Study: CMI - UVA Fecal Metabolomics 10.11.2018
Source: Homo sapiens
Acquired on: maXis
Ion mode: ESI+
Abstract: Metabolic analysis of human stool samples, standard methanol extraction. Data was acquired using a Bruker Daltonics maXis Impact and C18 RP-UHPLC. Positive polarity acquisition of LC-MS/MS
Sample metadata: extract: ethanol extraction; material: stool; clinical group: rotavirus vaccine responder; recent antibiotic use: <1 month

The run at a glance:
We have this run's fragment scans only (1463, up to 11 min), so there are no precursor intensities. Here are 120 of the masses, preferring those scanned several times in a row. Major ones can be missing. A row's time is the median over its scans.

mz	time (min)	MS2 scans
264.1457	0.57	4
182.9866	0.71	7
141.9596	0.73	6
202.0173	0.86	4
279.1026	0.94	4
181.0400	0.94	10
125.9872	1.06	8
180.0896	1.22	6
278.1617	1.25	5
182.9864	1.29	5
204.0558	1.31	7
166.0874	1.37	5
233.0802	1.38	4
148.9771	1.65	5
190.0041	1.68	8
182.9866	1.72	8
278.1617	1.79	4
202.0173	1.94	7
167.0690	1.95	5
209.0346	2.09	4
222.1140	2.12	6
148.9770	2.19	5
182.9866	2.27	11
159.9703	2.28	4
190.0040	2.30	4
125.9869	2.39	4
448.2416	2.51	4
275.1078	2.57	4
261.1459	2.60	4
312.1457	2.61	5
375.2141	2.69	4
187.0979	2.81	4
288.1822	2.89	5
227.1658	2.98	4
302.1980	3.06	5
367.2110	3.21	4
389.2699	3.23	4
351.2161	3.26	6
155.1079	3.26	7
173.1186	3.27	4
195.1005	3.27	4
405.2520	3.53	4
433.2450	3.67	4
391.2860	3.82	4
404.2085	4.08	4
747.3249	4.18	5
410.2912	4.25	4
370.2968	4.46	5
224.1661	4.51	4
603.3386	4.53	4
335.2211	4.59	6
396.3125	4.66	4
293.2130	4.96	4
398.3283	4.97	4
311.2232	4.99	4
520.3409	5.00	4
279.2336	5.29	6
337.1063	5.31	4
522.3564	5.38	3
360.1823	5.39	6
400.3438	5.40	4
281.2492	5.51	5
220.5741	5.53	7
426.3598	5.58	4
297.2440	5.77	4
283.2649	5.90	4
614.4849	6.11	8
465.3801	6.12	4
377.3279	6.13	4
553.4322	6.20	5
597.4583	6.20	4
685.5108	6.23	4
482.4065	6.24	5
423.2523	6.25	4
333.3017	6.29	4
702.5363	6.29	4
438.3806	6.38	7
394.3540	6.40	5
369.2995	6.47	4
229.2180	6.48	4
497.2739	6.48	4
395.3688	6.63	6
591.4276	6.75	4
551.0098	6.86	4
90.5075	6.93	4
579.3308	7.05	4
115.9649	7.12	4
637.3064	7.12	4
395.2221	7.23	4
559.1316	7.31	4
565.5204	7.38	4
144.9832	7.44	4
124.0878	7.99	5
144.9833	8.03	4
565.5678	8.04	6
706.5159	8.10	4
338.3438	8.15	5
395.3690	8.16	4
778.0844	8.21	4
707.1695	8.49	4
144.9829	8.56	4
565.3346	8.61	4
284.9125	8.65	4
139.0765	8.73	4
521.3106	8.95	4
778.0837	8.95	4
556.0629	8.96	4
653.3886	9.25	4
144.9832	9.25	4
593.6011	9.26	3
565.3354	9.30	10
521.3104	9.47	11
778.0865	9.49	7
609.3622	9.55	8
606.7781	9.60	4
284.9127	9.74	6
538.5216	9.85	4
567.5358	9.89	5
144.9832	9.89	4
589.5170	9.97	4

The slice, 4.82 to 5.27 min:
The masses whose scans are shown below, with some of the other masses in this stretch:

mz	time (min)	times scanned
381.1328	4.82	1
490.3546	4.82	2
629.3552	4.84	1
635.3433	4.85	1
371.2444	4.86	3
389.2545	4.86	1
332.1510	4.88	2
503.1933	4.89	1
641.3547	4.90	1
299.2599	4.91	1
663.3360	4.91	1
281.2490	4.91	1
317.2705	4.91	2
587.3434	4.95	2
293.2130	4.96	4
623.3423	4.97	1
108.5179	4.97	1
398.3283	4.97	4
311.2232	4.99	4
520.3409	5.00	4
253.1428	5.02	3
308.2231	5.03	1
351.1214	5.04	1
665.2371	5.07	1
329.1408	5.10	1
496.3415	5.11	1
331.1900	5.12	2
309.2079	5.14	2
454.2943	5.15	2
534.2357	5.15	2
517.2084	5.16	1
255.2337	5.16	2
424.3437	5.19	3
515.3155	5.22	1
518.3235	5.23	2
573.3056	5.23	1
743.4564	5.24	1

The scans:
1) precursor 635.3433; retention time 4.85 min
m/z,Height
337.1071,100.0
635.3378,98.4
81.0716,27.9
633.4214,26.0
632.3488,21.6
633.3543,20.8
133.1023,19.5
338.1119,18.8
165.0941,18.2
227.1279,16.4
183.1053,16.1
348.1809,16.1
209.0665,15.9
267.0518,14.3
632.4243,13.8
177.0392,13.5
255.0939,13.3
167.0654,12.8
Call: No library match. Formula: undetermined. Small ions: 133.1023 C10H13+.

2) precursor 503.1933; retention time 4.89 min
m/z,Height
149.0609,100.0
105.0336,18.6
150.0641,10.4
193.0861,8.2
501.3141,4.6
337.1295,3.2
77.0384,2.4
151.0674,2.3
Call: C26H31O10+; most likely C26H30O10 as [M+H]+. No structure assigned.
Annotated peaks:
- m/z 193.0861 C11H13O3+
- m/z 149.0609 C9H9O2+
- m/z 105.0336 C7H5O+
Ranked candidates for C26H30O10 [M+H]+:
- 22% O=C(CCC(=O)OCCOCCOC(=O)c1ccccc1)OCCOCCOC(=O)c1ccccc1 (in silico)
- 78% something else

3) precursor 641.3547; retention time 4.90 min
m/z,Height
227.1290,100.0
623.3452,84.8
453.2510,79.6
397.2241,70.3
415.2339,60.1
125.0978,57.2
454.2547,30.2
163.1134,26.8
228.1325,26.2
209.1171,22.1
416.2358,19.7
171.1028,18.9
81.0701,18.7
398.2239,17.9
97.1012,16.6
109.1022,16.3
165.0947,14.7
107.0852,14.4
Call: C33H53O12+; most likely C33H52O12 as [M+H]+. No structure assigned. This scan alone may not settle the call.
Annotated peaks:
- m/z 623.3452 C33H51O11+ loss of H2O
- m/z 453.2510 C24H37O8+
- m/z 415.2339 C21H35O8+
- m/z 397.2241 C21H33O7+
- m/z 227.1290 C12H19O4+
- m/z 209.1171 C12H17O3+
- m/z 171.1028 C9H15O3+
- m/z 163.1134 C11H15O+
- m/z 125.0978 C8H13O+
- m/z 109.1022 C8H13+
- m/z 107.0852 C8H11+
- m/z 97.1012 C7H13+
- m/z 81.0701 C6H9+

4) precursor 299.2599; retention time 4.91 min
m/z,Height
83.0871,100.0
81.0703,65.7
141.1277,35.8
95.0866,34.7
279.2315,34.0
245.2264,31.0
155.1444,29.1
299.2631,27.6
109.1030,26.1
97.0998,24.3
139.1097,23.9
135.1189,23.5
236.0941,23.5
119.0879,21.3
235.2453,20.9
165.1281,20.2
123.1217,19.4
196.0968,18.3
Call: Composition C18H35O3+; not identified further.

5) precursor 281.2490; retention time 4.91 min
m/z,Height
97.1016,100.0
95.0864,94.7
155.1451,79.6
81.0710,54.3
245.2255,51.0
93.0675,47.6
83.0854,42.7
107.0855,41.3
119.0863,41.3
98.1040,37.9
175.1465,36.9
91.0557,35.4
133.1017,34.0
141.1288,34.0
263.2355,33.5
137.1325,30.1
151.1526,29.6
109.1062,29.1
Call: Likely the lipid FA 18:2 (C18H32O2, [M+H]+).

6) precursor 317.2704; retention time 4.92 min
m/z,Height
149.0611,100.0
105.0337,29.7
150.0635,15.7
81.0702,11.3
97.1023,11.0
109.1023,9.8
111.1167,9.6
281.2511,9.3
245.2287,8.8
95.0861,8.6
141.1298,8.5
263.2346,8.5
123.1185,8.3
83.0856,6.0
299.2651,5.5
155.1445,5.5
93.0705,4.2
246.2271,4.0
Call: Composition C18H37O4+; not identified further.

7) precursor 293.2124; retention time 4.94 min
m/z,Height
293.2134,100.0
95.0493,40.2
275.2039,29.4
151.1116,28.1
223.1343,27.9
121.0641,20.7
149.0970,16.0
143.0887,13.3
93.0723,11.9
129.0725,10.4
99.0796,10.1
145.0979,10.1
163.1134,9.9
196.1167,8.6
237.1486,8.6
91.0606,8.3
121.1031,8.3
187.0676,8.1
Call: Composition C18H29O3+; not identified further.

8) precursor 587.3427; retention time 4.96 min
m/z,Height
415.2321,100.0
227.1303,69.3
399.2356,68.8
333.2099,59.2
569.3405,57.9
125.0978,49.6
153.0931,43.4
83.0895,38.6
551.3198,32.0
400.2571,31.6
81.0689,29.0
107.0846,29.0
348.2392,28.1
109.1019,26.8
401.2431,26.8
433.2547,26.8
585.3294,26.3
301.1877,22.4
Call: Ion formula probably C30H51O11+. This scan alone may not settle the call.

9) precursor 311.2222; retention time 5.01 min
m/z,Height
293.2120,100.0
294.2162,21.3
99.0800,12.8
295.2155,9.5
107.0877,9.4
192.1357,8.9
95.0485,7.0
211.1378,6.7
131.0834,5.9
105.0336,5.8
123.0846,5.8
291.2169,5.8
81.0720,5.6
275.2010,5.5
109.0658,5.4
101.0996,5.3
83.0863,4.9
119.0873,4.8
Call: C18H31O4+; most likely C18H30O4 as [M+H]+. No structure assigned.
Annotated peaks:
- m/z 293.2120 C18H29O3+ loss of H2O
- m/z 275.2010 C18H27O2+ loss of 2 H2O
- m/z 109.0658 C7H9O+
- m/z 105.0336 C7H5O+
- m/z 99.0800 C6H11O+
- m/z 83.0863 C6H11+

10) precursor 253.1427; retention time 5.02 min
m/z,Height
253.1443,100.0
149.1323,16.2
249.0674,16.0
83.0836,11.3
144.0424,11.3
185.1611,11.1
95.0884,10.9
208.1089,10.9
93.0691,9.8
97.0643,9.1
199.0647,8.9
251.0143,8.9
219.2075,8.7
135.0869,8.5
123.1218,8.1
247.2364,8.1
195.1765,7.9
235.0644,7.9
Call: Ion formula probably C12H22NaO4+. This scan alone may not settle the call.

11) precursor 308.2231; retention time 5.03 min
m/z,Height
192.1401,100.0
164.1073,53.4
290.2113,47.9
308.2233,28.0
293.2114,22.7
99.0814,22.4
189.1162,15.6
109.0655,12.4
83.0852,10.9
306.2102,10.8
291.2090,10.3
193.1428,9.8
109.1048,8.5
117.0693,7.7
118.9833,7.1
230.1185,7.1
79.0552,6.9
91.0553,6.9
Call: C18H30NO3+; most likely C18H29NO3 as [M+H]+. No structure assigned.
Annotated peaks:
- m/z 308.2233 C18H30NO3+ (precursor)
- m/z 290.2113 C18H28NO2+ loss of H2O
- m/z 192.1401 C12H18NO+
- m/z 189.1162 C12H15NO+•
- m/z 164.1073 C10H14NO+
- m/z 109.0655 C7H9O+
- m/z 99.0814 C6H11O+
- m/z 91.0553 C7H7+
- m/z 83.0852 C6H11+
- m/z 79.0552 C6H7+
Ranked candidates for C18H29NO3 [M+H]+:
- 20% Betaxolol, CC(C)NCC(O)COc1ccc(CCOCC2CC2)cc1
- 4% 1-hydroxy-12-(5-hydroxy-6-methylpyridin-2-yl)dodecan-6-one, Cc1nc(CCCCCCC(=O)CCCCCO)ccc1O
- 3% 12-(4-hydroxyanilino)dodecanoic acid, O=C(O)CCCCCCCCCCCNc1ccc(O)cc1
- 73% something else

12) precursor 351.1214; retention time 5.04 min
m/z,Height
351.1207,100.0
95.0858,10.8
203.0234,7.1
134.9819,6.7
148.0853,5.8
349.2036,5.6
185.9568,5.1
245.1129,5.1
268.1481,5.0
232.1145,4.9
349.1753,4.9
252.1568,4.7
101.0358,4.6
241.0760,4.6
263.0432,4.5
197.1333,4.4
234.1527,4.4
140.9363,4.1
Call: Composition C19H20NaO5+; not identified further. Another ion of the same compound would help confirm this.

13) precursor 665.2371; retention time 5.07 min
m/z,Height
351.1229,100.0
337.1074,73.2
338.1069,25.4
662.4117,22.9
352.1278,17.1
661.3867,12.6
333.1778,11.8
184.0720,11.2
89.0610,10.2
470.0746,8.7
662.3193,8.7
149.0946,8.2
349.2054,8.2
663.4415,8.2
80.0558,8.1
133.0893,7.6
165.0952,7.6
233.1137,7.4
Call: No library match. Formula: undetermined. Small ions: 89.0610 C4H9O2+.

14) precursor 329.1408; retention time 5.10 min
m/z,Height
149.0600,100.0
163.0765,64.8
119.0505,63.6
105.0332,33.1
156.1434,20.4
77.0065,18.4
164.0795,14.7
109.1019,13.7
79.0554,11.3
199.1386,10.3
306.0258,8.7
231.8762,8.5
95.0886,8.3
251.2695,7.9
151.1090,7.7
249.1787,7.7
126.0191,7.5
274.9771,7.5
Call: C19H21O5+; most likely C19H20O5 as [M+H]+. No structure assigned.
Annotated peaks:
- m/z 163.0765 C10H11O2+
- m/z 149.0600 C9H9O2+
- m/z 119.0505 C8H7O+
- m/z 109.1019 C8H13+
- m/z 105.0332 C7H5O+
- m/z 79.0554 C6H7+

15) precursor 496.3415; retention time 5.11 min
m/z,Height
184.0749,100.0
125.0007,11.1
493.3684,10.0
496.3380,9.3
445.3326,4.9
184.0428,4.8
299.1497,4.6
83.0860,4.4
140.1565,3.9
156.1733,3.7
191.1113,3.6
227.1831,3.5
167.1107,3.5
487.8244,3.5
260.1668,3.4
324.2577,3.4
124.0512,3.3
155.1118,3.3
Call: Ion formula probably C24H51NO7P+. Likely class: Glycerophospholipids.
Annotated peaks:
- m/z 496.3380 C24H51NO7P+ (precursor)
- m/z 184.0749 C5H15NO4P+
- m/z 125.0007 C2H6O4P+
- m/z 83.0860 C6H11+

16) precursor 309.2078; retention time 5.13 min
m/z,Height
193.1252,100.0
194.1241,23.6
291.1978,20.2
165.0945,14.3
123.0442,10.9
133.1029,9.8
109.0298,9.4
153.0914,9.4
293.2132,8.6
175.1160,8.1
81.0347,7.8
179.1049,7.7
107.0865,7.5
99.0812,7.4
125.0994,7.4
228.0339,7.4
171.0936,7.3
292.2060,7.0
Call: Composition C18H29O4+; not identified further. Some main peaks are unassigned, so the spectrum may be mixed.

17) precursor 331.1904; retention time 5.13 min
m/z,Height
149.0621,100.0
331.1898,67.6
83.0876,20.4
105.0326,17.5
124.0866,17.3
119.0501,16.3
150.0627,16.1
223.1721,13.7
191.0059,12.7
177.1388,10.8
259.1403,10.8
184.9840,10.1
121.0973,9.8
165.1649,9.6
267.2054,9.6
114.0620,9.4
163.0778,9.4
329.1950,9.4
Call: Ion formula probably C18H28NaO4+. This scan alone may not settle the call. Some main peaks are unassigned, so the spectrum may be mixed.

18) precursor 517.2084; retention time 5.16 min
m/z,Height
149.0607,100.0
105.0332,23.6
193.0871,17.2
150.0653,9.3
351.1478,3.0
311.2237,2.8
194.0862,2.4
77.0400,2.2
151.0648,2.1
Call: Ion formula probably C27H33O10+. Likely class: Benzene and substituted derivatives.
Annotated peaks:
- m/z 193.0871 C11H13O3+
- m/z 149.0607 C9H9O2+
- m/z 105.0332 C7H5O+
Ranked candidates for C27H32O10 [M+H]+:
- 15% O=C(CCCC(=O)OCCOCCOC(=O)c1ccccc1)OCCOCCOC(=O)c1ccccc1 (in silico)
- 3% CC(C)(C(=O)OCCOCCOC(=O)c1ccccc1)C(=O)OCCOCCOC(=O)c1ccccc1 (in silico)
- 82% something else

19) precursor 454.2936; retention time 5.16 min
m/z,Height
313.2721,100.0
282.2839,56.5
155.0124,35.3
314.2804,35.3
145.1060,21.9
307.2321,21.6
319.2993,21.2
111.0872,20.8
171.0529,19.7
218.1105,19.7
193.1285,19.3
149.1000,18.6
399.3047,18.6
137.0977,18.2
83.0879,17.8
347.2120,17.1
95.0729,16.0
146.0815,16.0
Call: Composition C21H45NO7P+; not identified further. This scan alone may not settle the call.

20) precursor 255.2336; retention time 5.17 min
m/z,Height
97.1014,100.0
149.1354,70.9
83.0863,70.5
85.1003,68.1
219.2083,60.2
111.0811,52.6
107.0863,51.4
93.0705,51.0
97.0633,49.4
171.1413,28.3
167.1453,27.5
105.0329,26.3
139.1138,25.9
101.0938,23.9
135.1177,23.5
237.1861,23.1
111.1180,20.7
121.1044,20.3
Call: Composition C16H31O2+; not identified further. Some main peaks are unassigned, so the spectrum may be mixed.

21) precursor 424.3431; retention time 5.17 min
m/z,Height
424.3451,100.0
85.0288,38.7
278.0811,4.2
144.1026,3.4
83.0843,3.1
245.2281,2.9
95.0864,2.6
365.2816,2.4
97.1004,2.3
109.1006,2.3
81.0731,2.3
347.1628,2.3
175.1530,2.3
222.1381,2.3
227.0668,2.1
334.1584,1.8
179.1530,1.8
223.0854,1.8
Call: Composition C25H46NO4+; not identified further.
Annotated peaks:
- m/z 424.3451 C25H46NO4+ (precursor)
- m/z 245.2281 C18H29+
- m/z 144.1026 C7H14NO2+
- m/z 95.0864 C7H11+
- m/z 85.0288 C4H5O2+

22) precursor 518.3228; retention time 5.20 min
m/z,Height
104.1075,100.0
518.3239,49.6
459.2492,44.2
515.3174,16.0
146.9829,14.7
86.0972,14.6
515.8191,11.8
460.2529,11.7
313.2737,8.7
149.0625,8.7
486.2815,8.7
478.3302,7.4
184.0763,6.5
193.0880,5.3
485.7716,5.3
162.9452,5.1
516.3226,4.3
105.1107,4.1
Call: C24H50NO7P, [M+Na]+: LPC 16:0 or an isomer (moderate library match). Branching and the place of the chain on the backbone are not determined.
Annotated peaks:
- m/z 518.3239 C24H50NNaO7P+ (precursor)
- m/z 459.2492 C21H41NaO7P+ loss of C3H9N
- m/z 313.2737 C19H37O3+
- m/z 146.9829 C2H5NaO4P+
- m/z 104.1075 C5H14NO+
- m/z 86.0972 C5H12N+

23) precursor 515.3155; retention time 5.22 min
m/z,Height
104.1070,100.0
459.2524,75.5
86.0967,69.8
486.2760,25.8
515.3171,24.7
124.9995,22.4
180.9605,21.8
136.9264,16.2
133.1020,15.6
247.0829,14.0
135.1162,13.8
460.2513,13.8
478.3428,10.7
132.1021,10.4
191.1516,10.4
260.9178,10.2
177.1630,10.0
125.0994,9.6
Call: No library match. Formula: undetermined. Neutral losses: C4H8 to 459.2524. Small ions: 133.1020 C10H13+, 104.1070 C5H14NO+, 86.0967 C5H12N+. Commonly read as 104.1070 (choline), 86.0967 (leucine or isoleucine immonium), though other structures fit.

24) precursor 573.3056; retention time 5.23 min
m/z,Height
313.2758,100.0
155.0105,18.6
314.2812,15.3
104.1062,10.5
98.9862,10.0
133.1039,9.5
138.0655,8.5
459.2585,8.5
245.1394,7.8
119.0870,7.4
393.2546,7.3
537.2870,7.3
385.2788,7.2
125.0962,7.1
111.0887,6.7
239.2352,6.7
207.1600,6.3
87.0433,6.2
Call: Tentatively the lipid LPI 16:0 (C25H49O12P, [M+H]+).
Annotated peaks:
- m/z 537.2870 C25H46O10P+ loss of 2 H2O
- m/z 459.2585 C23H39O9+
- m/z 313.2758 C19H37O3+
- m/z 245.1394 C12H21O5+
- m/z 207.1600 C10H23O4+
- m/z 155.0105 C3H8O5P+
- m/z 125.0962 C8H13O+
- m/z 119.0870 C9H11+

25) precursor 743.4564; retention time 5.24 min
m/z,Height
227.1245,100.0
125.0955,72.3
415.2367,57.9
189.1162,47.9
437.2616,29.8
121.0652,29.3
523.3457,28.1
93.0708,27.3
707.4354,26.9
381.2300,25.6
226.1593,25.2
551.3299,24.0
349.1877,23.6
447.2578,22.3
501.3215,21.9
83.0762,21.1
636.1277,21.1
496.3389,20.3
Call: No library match. Formula: undetermined. Neutral losses: 2 H2O to 707.4354. Small ions: 93.0708 C7H9+.

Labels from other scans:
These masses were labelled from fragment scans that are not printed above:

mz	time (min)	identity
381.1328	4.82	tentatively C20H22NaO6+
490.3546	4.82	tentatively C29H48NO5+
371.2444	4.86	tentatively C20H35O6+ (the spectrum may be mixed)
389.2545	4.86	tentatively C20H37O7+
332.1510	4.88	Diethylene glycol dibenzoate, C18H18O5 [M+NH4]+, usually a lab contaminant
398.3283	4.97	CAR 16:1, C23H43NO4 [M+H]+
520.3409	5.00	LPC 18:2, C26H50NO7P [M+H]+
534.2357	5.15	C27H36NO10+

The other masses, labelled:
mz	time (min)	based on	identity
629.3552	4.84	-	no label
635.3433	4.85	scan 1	no label
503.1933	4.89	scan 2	probably C26H30O10 [M+H]+
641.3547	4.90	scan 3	probably C33H52O12 [M+H]+
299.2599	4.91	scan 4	probably C18H35O3+
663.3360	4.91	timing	probably [M+Na]+ of the molecule that gives 641.3547 (C33H52O12)
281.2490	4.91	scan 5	likely FA 18:2, C18H32O2 [M+H]+
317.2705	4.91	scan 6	probably C18H37O4+
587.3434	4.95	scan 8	tentatively C30H51O11+
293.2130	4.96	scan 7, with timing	probably [M+H-H2O]+ of the molecule that gives 311.2232 (C18H30O4)
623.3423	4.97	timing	probably [M+H-H2O]+ of the molecule that gives 641.3547 (C33H52O12)
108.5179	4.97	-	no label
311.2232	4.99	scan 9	probably C18H30O4 [M+H]+
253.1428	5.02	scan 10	tentatively C12H22NaO4+
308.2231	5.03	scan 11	probably C18H29NO3 [M+H]+
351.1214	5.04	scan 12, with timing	probably [M+Na]+ of the molecule that gives 329.1408 (C19H20O5)
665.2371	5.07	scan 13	no label
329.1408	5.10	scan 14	probably C19H20O5 [M+H]+
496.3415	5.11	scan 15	tentatively C24H51NO7P+
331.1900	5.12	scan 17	tentatively C18H28NaO4+ (the spectrum may be mixed)
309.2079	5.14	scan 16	probably C18H29O4+ (the spectrum may be mixed)
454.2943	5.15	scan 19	probably C21H45NO7P+
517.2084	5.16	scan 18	tentatively C27H33O10+
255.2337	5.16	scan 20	probably C16H31O2+ (the spectrum may be mixed)
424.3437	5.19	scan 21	C25H46NO4+
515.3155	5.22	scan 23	no label
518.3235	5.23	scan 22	tentatively LPC 16:0 or an isomer, C24H50NO7P [M+Na]+
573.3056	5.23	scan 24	tentatively LPI 16:0, C25H49O12P [M+H]+
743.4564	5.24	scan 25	no label

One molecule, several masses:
- At 4.90 min, 3 masses probably come from one molecule, C33H52O12: 641.3547 [M+H]+, 663.3360 [M+Na]+ and 623.3423 [M+H-H2O]+.
- At 4.99 min, 2 masses probably come from one molecule, C18H30O4: 311.2232 [M+H]+ and 293.2130 [M+H-H2O]+.
- At 5.10 min, 2 masses probably come from one molecule, C19H20O5: 329.1408 [M+H]+ and 351.1214 [M+Na]+.